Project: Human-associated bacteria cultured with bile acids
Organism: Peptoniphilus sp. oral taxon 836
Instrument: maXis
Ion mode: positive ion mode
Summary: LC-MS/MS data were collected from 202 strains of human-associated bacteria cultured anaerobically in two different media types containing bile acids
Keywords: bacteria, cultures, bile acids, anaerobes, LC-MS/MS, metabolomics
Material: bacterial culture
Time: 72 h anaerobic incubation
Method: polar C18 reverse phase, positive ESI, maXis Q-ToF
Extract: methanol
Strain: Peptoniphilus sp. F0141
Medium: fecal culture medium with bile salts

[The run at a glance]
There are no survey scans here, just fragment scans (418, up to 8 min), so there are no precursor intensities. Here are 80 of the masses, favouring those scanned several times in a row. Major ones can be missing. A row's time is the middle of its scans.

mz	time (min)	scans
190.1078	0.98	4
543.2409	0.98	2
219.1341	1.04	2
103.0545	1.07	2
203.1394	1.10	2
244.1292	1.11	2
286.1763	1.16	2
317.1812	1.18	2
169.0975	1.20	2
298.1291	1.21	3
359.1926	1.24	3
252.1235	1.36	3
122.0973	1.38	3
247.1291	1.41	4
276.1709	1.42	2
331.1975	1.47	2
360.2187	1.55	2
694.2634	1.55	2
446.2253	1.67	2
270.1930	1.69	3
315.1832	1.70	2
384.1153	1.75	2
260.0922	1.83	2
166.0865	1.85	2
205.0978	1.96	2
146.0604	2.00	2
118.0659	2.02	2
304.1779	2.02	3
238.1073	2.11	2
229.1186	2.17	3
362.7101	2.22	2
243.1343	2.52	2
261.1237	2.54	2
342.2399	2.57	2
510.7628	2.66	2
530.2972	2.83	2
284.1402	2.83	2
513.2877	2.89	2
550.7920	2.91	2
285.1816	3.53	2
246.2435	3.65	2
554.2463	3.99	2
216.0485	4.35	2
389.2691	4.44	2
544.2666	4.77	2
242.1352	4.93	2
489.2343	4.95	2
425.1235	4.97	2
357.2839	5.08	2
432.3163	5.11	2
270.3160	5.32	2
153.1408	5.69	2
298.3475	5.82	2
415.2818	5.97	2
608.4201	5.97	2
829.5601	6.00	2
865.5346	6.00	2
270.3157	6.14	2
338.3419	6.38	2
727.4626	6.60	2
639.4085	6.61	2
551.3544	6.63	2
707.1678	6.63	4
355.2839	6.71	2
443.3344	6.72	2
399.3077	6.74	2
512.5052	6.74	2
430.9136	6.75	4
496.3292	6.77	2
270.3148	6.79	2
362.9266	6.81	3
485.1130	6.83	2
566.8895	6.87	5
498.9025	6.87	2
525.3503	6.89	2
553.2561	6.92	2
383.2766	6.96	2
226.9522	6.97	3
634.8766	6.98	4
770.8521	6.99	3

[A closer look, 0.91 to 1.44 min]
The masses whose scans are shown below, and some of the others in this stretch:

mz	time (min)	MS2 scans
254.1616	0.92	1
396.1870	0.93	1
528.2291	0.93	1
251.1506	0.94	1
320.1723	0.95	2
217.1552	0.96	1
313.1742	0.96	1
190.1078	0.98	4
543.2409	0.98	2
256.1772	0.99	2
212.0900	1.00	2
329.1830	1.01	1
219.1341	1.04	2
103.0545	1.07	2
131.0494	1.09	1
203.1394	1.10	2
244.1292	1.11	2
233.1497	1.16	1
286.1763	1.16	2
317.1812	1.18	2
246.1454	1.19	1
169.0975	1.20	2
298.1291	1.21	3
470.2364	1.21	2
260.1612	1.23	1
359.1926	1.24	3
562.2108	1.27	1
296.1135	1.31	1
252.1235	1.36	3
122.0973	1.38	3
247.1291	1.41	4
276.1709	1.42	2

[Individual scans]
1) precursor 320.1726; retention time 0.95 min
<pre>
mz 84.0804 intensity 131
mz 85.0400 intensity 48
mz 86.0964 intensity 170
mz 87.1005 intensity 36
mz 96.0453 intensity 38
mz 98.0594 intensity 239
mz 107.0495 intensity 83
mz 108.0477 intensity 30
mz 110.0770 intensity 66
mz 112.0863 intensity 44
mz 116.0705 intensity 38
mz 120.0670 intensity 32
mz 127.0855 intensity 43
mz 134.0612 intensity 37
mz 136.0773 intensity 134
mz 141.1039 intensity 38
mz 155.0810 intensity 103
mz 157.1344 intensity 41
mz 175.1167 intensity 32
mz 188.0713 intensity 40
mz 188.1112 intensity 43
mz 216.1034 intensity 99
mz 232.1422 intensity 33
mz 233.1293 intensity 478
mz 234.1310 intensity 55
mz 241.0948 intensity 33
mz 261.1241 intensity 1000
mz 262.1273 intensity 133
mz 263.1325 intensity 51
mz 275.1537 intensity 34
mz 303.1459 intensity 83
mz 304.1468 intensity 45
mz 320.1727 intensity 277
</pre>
[M+H]+ of C15H21N5O3; a weak lead is N=C(N)NCCCC1NC(=O)C(Cc2ccc(O)cc2)NC1=O or something close to it. Confidence 0.63.
Fragment ions: 84.0804 = C5H10N+ | 85.0400 = C3H5N2O+ | 86.0964 = C5H12N+ | 98.0594 = C5H8NO+ | 107.0495 = C7H7O+ | 112.0863 = C5H10N3+ | 155.0810 = C7H11N2O2+ | 157.1344 = C8H17N2O+ | 233.1293 = C13H17N2O2+ (loss of C2H5N3O) | 261.1241 = C14H17N2O3+ (loss of CH5N3) | 303.1459 = C15H19N4O3+ (loss of NH3) | 320.1727 = precursor

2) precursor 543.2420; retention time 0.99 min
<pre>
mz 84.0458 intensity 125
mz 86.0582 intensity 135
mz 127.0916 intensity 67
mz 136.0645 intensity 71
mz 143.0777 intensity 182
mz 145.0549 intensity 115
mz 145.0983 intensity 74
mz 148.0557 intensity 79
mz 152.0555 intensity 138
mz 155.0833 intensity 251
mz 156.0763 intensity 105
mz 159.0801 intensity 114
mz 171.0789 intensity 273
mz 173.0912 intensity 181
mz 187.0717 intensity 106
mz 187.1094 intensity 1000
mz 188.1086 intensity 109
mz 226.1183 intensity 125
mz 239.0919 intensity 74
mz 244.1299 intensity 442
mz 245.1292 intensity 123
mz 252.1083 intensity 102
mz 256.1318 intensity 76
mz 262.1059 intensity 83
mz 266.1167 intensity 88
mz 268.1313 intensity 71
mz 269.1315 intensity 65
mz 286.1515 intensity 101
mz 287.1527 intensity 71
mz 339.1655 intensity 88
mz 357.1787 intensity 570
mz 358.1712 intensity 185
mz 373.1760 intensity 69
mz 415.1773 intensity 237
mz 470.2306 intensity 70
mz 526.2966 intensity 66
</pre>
C22H35N6O10+; most likely C22H34N6O10 as [M+H]+. No structure assigned. This scan alone may not settle the call. Confidence 0.84.
Fragment ions: 152.0555 = C4H10NO5+ | 156.0763 = C6H10N3O2+ | 159.0801 = C11H11O+ | 171.0789 = C10H9N3+• | 173.0912 = C7H13N2O3+ | 187.1094 = C11H13N3+• | 226.1183 = C10H16N3O3+ | 244.1299 = C10H18N3O4+ | 245.1292 = C14H17N2O2+ | 266.1167 = C17H16NO2+ | 286.1515 = C11H20N5O4+ | 287.1527 = C20H19N2+ | 373.1760 = C20H25N2O5+ | 415.1773 = C12H27N6O10+

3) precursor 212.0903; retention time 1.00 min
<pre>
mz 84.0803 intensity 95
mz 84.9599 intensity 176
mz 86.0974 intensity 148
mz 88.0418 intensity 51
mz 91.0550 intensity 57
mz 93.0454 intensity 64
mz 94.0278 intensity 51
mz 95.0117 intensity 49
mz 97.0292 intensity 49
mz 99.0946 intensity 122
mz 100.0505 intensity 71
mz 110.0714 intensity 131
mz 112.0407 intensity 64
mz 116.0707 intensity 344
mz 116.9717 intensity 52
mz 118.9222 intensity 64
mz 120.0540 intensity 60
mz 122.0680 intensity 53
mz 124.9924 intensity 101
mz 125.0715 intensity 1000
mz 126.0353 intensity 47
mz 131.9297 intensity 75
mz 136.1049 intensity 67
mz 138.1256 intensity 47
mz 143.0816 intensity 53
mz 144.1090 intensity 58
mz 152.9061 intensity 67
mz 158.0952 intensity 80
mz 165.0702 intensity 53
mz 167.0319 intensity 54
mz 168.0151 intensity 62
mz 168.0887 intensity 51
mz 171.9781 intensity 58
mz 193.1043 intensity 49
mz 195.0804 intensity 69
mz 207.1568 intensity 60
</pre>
Tentative composition C8H15NNaO4+. This ion alone may not settle the call. Much of the strong signal is not assigned to this ion.

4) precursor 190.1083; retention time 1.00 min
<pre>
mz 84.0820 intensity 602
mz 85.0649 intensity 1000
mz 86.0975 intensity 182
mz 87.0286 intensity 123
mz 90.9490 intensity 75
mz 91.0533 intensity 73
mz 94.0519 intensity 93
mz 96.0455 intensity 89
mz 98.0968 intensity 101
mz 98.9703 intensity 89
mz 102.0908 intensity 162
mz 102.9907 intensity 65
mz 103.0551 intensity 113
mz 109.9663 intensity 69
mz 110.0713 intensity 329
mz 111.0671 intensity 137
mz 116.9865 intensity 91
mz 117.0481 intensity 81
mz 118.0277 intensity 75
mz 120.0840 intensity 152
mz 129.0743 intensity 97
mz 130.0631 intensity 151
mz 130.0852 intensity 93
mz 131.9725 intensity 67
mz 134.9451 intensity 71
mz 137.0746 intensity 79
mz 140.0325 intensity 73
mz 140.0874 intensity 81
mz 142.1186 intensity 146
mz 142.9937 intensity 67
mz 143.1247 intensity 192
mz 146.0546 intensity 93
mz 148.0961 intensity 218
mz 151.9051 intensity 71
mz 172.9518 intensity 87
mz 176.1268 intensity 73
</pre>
Composition C8H16NO4+; not identified further. This scan alone may not settle the call.

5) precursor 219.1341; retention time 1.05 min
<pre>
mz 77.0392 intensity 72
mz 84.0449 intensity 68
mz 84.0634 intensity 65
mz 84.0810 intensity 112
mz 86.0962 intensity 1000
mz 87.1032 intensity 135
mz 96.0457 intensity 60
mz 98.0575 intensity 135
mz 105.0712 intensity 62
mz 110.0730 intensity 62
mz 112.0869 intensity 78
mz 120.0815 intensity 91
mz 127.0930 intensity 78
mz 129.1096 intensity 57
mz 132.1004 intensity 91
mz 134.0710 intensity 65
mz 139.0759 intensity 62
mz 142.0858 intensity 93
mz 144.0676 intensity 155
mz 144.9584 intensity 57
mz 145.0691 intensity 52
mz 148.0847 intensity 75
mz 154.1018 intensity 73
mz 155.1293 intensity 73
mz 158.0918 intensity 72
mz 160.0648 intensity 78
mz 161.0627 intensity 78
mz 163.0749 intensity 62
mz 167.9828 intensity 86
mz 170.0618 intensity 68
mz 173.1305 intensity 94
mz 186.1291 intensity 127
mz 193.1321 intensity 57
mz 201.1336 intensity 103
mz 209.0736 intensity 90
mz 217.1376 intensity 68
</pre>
Tentative composition C9H19N2O4+. Confidence 0.67.
Fragment ions: 77.0392 = C6H5+ | 84.0449 = C4H6NO+ | 84.0810 = C5H10N+ | 86.0962 = C5H12N+ | 120.0815 = C8H10N+ | 139.0759 = C8H11O2+ | 142.0858 = C7H12NO2+ (loss of C2H7NO2)

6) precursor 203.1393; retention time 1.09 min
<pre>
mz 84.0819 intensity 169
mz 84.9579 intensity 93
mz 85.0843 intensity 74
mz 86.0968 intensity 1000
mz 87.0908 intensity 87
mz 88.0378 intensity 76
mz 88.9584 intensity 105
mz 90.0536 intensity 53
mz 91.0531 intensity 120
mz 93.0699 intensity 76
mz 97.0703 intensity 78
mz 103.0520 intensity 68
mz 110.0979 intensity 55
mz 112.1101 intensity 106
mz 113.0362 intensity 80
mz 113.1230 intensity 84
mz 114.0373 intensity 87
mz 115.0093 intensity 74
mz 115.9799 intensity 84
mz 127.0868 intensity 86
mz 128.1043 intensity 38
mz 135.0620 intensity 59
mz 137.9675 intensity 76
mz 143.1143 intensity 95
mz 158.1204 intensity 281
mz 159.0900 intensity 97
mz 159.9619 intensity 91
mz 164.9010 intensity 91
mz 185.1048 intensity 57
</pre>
C9H19N2O3+; most likely C9H18N2O3 as [M+H]+. No structure assigned. Confidence 0.75.
Fragment ions: 86.0968 = C5H12N+ | 87.0908 = C4H11N2+ | 93.0699 = C7H9+ | 127.0868 = C6H11N2O+ (loss of C3H8O2)
Candidates for C9H18N2O3 [M+H]+, with the chance of each: Leu-ala, CC(C)CC(N)C(=O)NC(C)C(=O)O, p=0.11 | Ala-Ile, CCC(C)C(NC(=O)C(C)N)C(=O)O, p=0.06 | CC(C)CNCC(=O)NC(C)C(=O)O (in silico), p=0.04 | not listed, p=0.79

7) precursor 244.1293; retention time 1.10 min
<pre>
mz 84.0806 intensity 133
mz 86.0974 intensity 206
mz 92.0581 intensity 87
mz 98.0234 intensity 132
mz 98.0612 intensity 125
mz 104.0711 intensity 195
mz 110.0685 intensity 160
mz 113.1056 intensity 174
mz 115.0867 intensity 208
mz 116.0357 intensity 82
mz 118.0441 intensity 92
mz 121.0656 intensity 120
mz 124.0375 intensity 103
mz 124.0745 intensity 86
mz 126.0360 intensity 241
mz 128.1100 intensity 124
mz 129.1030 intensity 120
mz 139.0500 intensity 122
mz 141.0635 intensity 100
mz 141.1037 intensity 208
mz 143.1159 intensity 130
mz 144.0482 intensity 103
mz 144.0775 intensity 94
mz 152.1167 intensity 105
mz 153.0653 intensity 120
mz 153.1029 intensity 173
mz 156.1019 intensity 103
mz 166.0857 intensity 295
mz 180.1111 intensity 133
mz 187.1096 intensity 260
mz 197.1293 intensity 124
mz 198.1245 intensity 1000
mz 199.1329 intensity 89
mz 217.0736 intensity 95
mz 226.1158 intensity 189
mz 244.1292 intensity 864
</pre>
C10H18N3O4+; most likely C10H17N3O4 as [M+H]+. No structure assigned. Confidence 0.72. Likely class: Carboxylic acids and derivatives.
Fragment ions: 84.0806 = C5H10N+ | 98.0234 = C4H4NO2+ | 104.0711 = C4H10NO2+ | 115.0867 = C5H11N2O+ | 121.0656 = C8H9O+ | 129.1030 = C6H13N2O+ | 139.0500 = C6H7N2O2+ | 144.0775 = C5H10N3O2+ | 153.0653 = C7H9N2O2+ (loss of C3H9NO2) | 153.1029 = C8H13N2O+ (loss of C2H5NO3) | 156.1019 = C8H14NO2+ (loss of C2H4N2O2) | 166.0857 = C9H12NO2+ (loss of CH6N2O2) | 198.1245 = C9H16N3O2+ (loss of CH2O2) | 244.1292 = precursor

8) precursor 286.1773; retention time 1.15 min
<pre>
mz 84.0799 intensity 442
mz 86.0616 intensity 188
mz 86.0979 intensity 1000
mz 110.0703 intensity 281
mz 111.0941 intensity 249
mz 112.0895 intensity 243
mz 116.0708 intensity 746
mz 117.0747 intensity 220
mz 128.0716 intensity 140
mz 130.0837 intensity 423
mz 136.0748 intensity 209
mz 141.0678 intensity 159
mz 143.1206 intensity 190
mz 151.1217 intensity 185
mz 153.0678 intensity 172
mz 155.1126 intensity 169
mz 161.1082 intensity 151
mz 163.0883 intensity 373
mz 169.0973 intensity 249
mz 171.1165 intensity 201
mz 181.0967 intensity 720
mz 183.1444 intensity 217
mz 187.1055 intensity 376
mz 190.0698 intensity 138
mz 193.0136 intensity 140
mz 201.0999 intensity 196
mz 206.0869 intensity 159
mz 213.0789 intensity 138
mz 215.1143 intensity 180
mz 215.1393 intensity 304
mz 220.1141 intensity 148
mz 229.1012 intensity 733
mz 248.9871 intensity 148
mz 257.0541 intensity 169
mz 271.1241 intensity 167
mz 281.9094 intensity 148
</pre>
Tentative composition C13H24N3O4+. This scan alone may not settle the call.

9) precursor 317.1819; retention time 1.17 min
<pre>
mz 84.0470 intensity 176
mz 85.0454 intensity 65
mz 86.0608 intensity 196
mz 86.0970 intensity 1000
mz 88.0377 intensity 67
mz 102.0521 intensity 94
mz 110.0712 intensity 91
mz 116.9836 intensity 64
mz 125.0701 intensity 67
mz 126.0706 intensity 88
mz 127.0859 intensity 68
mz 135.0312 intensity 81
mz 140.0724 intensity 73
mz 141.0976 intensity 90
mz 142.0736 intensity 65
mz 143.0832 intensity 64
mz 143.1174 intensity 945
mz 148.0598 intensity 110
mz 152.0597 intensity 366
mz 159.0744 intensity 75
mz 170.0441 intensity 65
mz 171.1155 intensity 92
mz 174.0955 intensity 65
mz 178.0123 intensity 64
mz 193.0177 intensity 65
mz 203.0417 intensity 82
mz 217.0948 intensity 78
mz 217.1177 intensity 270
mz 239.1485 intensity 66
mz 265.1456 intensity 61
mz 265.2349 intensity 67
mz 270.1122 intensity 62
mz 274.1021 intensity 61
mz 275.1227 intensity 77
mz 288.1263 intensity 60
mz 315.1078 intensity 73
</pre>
C13H25N4O5+; most likely C13H24N4O5 as [M+H]+. No structure assigned. This scan alone may not settle the call. Confidence 0.89.
Fragment ions: 86.0608 = C4H8NO+ | 86.0970 = C5H12N+ | 110.0712 = C5H8N3+ | 125.0701 = C6H9N2O+ | 127.0859 = C6H11N2O+ | 143.1174 = C7H15N2O+ | 148.0598 = C5H10NO4+ | 170.0441 = C7H8NO4+ | 203.0417 = C5H7N4O5+ | 217.1177 = C9H17N2O4+
Candidates for C13H24N4O5 [M+H]+, with the chance of each: Gly-Leu-Gln, CC(C)CC(NC(=O)CN)C(=O)NC(CCC(N)=O)C(=O)O, p=0.14 | Gly-Ile-Gln, CCC(C)C(NC(=O)CN)C(=O)NC(CCC(N)=O)C(=O)O, p=0.10 | not listed, p=0.76

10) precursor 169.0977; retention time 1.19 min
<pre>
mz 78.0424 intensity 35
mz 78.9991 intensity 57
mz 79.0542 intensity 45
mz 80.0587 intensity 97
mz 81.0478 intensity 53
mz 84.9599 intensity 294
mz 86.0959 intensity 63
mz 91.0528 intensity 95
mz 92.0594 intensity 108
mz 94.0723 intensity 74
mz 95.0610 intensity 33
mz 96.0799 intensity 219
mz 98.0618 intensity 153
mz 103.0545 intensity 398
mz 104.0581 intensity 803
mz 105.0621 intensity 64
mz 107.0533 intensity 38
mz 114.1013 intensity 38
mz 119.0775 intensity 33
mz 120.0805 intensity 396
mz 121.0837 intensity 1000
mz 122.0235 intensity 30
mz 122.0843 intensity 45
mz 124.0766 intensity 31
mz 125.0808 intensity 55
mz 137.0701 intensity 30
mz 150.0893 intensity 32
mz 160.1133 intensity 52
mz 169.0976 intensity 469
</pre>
Tentative composition C8H13N2O2+.

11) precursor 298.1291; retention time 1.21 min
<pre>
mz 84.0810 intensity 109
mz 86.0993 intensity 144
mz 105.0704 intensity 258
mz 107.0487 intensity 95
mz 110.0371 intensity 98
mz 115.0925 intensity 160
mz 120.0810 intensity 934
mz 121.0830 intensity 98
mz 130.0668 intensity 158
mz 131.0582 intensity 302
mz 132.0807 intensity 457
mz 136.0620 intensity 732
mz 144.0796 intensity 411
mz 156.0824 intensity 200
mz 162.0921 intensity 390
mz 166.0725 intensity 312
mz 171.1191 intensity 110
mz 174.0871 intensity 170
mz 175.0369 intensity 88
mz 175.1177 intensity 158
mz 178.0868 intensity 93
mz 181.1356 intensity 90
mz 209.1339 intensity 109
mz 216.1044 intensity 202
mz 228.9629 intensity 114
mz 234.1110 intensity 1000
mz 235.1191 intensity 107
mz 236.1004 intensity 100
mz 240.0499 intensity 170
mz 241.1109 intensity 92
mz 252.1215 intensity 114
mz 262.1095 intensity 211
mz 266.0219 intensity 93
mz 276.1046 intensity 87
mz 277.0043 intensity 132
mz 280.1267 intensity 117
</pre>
Composition C14H20NO6+; not identified further. This scan alone may not settle the call. Confidence 0.92.
Fragment ions: 84.0810 = C5H10N+ | 105.0704 = C8H9+ | 107.0487 = C7H7O+ | 120.0810 = C8H10N+ | 132.0807 = C9H10N+ | 162.0921 = C10H12NO+ | 178.0868 = C10H12NO2+ | 234.1110 = C13H16NO3+ (loss of CH2O2 + H2O) | 235.1191 = C13H17NO3+• | 240.0499 = C10H10NO6+ (loss of C4H10) | 252.1215 = C13H18NO4+ (loss of CH2O2)

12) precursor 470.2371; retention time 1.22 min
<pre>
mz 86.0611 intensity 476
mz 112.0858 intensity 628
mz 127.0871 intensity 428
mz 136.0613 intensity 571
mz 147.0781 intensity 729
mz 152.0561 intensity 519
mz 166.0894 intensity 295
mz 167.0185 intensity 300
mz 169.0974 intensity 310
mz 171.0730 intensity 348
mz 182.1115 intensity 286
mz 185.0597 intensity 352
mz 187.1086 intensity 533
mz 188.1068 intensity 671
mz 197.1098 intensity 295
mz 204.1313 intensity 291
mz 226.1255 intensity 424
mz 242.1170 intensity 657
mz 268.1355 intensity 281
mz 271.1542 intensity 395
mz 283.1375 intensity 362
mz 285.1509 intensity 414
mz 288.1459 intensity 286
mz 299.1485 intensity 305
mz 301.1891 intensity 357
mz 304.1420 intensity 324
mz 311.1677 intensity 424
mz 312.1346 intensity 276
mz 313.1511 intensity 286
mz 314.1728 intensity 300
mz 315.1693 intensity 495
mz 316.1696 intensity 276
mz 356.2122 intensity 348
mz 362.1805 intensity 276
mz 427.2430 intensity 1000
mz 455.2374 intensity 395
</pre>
Fragments with one fitting formula: 127.0871 C6H11N2O+.

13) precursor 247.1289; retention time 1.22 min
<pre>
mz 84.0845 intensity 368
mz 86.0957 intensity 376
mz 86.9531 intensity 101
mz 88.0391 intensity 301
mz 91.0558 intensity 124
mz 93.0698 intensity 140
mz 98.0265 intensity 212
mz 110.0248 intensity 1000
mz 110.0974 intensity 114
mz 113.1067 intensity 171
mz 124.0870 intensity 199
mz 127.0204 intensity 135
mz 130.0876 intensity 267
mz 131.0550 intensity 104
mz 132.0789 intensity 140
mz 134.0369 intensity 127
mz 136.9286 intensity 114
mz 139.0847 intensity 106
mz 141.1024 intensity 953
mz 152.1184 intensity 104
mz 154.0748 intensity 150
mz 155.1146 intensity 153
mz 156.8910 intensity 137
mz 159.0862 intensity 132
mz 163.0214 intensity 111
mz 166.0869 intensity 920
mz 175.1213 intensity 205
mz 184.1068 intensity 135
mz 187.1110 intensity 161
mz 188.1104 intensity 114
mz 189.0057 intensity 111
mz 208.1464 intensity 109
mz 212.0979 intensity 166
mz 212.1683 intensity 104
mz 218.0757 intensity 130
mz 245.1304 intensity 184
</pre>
Composition C10H19N2O5+; not identified further. This scan alone may not settle the call.

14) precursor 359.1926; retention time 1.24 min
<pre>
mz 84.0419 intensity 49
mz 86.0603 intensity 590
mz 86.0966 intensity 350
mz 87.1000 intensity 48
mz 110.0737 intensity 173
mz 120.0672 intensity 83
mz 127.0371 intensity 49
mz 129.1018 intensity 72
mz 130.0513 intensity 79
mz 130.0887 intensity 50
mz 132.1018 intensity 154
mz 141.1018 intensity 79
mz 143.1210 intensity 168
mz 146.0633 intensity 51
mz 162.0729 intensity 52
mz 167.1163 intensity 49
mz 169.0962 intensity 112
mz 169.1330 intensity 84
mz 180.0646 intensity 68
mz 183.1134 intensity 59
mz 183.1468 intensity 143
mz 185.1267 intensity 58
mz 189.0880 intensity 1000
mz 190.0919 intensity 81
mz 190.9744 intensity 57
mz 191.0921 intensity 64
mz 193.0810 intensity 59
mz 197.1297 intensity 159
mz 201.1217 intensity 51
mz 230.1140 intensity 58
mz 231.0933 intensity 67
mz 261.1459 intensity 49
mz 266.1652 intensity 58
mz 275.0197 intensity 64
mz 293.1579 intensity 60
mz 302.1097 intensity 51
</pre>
Tentative composition C15H27N4O6+. This scan alone may not settle the call. Confidence 0.78.
Fragment ions: 86.0603 = C4H8NO+ | 86.0966 = C5H12N+ | 129.1018 = C6H13N2O+ | 132.1018 = C6H14NO2+ | 141.1018 = C7H13N2O+ | 169.0962 = C8H13N2O2+ | 169.1330 = C9H17N2O+ | 180.0646 = C9H10NO3+ | 183.1134 = C9H15N2O2+ | 189.0880 = C7H13N2O4+ | 193.0810 = C6H13N2O5+ | 230.1140 = C9H16N3O4+ | 261.1459 = C11H21N2O5+ (loss of C4H6N2O)
Candidates for C15H26N4O6 [M+H]+, with the chance of each: CCC(C)C(NC(=O)CNC(=O)CNC(=O)C(C)NC(C)=O)C(=O)O (in silico), p=0.08 | COC(=O)C(C)NC(=O)C(C)NC(=O)C(C)NC(=O)C(C)NC(C)=O, p=0.03 | not listed, p=0.89

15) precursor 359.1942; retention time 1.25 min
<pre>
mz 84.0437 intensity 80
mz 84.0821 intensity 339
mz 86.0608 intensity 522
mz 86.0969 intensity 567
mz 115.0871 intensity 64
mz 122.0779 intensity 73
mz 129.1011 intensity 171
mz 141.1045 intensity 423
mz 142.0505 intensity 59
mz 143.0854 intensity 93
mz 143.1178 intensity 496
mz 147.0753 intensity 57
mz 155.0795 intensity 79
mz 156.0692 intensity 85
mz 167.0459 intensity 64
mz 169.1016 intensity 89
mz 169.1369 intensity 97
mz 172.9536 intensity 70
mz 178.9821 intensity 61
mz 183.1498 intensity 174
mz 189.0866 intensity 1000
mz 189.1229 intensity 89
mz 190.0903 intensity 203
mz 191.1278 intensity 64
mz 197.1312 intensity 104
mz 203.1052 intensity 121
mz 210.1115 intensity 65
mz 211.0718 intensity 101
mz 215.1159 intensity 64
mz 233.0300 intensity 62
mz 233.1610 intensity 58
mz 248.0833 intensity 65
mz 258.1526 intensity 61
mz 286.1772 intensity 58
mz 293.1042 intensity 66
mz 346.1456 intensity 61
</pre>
Tentative composition C15H27N4O6+. This scan alone may not settle the call. Confidence 0.76.
Fragment ions: 84.0437 = C4H6NO+ | 86.0608 = C4H8NO+ | 86.0969 = C5H12N+ | 115.0871 = C5H11N2O+ | 142.0505 = C6H8NO3+ | 143.0854 = C11H11+ | 143.1178 = C7H15N2O+ | 167.0459 = C7H7N2O3+ | 169.1016 = C13H13+ | 183.1498 = C10H19N2O+ | 189.0866 = C7H13N2O4+ | 189.1229 = C8H17N2O3+ | 191.1278 = C9H19O4+ | 210.1115 = C11H16NO3+ | 211.0718 = C9H11N2O4+ | 233.1610 = C9H21N4O3+
Candidates for C15H26N4O6 [M+H]+, with the chance of each: CCC(C)C(NC(=O)CNC(=O)CNC(=O)C(C)NC(C)=O)C(=O)O (in silico), p=0.08 | COC(=O)C(C)NC(=O)C(C)NC(=O)C(C)NC(=O)C(C)NC(C)=O, p=0.03 | not listed, p=0.89

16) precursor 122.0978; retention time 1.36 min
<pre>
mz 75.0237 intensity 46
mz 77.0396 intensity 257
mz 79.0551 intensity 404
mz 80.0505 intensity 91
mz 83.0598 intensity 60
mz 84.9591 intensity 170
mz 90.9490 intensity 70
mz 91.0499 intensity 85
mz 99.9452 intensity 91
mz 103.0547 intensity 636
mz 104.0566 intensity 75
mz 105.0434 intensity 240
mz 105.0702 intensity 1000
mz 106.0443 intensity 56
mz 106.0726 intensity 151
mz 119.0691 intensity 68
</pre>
Precursor loses NH3 to 105.0702, C2H7N to 77.0396. Fragments with one fitting formula: 105.0702 C8H9+, 79.0551 C6H7+.

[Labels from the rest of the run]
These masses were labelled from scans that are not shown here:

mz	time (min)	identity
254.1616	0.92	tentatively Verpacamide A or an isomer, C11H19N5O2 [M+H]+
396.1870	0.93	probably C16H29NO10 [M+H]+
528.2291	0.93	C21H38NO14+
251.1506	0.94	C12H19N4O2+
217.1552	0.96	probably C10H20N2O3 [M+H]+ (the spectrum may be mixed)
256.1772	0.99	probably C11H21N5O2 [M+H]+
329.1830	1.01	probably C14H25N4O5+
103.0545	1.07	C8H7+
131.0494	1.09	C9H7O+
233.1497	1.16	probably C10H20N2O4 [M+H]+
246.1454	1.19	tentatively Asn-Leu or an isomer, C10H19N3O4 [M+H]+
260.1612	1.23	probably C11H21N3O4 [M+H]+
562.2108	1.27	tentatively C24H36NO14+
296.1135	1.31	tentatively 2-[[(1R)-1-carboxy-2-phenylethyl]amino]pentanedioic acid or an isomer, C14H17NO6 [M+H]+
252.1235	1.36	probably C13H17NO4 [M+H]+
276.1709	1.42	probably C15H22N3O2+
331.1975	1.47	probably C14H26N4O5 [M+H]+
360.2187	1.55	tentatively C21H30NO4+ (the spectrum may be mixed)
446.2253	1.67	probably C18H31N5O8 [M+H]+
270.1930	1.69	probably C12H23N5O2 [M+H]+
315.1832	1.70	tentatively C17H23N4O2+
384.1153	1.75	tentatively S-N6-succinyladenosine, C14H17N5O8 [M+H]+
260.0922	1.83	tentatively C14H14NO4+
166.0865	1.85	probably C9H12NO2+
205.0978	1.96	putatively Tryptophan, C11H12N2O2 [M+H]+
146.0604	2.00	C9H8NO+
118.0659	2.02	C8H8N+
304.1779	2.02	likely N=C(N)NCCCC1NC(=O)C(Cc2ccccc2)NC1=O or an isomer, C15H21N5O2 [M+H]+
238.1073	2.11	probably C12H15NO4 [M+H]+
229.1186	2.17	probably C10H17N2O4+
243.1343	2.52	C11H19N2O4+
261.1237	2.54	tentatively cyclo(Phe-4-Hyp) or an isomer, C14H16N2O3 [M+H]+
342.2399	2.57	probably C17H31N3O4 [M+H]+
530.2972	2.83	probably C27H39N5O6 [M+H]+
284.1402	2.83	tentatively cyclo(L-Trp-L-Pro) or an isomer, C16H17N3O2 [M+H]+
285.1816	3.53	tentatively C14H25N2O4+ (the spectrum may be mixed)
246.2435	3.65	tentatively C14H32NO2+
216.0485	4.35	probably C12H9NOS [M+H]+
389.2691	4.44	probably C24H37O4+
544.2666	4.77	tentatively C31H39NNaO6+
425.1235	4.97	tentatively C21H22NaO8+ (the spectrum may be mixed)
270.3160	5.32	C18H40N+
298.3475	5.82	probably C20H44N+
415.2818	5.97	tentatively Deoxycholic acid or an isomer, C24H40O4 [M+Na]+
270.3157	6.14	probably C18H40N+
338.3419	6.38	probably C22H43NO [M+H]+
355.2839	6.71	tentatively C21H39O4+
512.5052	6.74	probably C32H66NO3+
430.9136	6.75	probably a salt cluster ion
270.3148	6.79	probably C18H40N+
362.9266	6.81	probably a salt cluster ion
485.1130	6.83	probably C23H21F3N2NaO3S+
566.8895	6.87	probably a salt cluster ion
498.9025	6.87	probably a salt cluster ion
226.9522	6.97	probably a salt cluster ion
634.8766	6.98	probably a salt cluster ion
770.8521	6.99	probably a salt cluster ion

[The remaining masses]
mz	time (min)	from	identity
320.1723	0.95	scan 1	tentatively N=C(N)NCCCC1NC(=O)C(Cc2ccc(O)cc2)NC1=O or an isomer, C15H21N5O3 [M+H]+
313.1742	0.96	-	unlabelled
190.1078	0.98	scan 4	probably C8H16NO4+
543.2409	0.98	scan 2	probably C22H34N6O10 [M+H]+
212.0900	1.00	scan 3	tentatively C8H15NNaO4+ (the spectrum may be mixed)
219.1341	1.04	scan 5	tentatively C9H19N2O4+
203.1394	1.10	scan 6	probably C9H18N2O3 [M+H]+
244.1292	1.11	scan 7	probably C10H17N3O4 [M+H]+
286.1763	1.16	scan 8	tentatively C13H24N3O4+
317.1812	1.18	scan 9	probably C13H24N4O5 [M+H]+
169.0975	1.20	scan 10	tentatively C8H13N2O2+
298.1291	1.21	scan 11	probably C14H20NO6+
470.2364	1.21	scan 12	unlabelled
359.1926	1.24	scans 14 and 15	tentatively C15H27N4O6+
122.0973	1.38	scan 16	unlabelled
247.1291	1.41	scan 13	probably C10H19N2O5+
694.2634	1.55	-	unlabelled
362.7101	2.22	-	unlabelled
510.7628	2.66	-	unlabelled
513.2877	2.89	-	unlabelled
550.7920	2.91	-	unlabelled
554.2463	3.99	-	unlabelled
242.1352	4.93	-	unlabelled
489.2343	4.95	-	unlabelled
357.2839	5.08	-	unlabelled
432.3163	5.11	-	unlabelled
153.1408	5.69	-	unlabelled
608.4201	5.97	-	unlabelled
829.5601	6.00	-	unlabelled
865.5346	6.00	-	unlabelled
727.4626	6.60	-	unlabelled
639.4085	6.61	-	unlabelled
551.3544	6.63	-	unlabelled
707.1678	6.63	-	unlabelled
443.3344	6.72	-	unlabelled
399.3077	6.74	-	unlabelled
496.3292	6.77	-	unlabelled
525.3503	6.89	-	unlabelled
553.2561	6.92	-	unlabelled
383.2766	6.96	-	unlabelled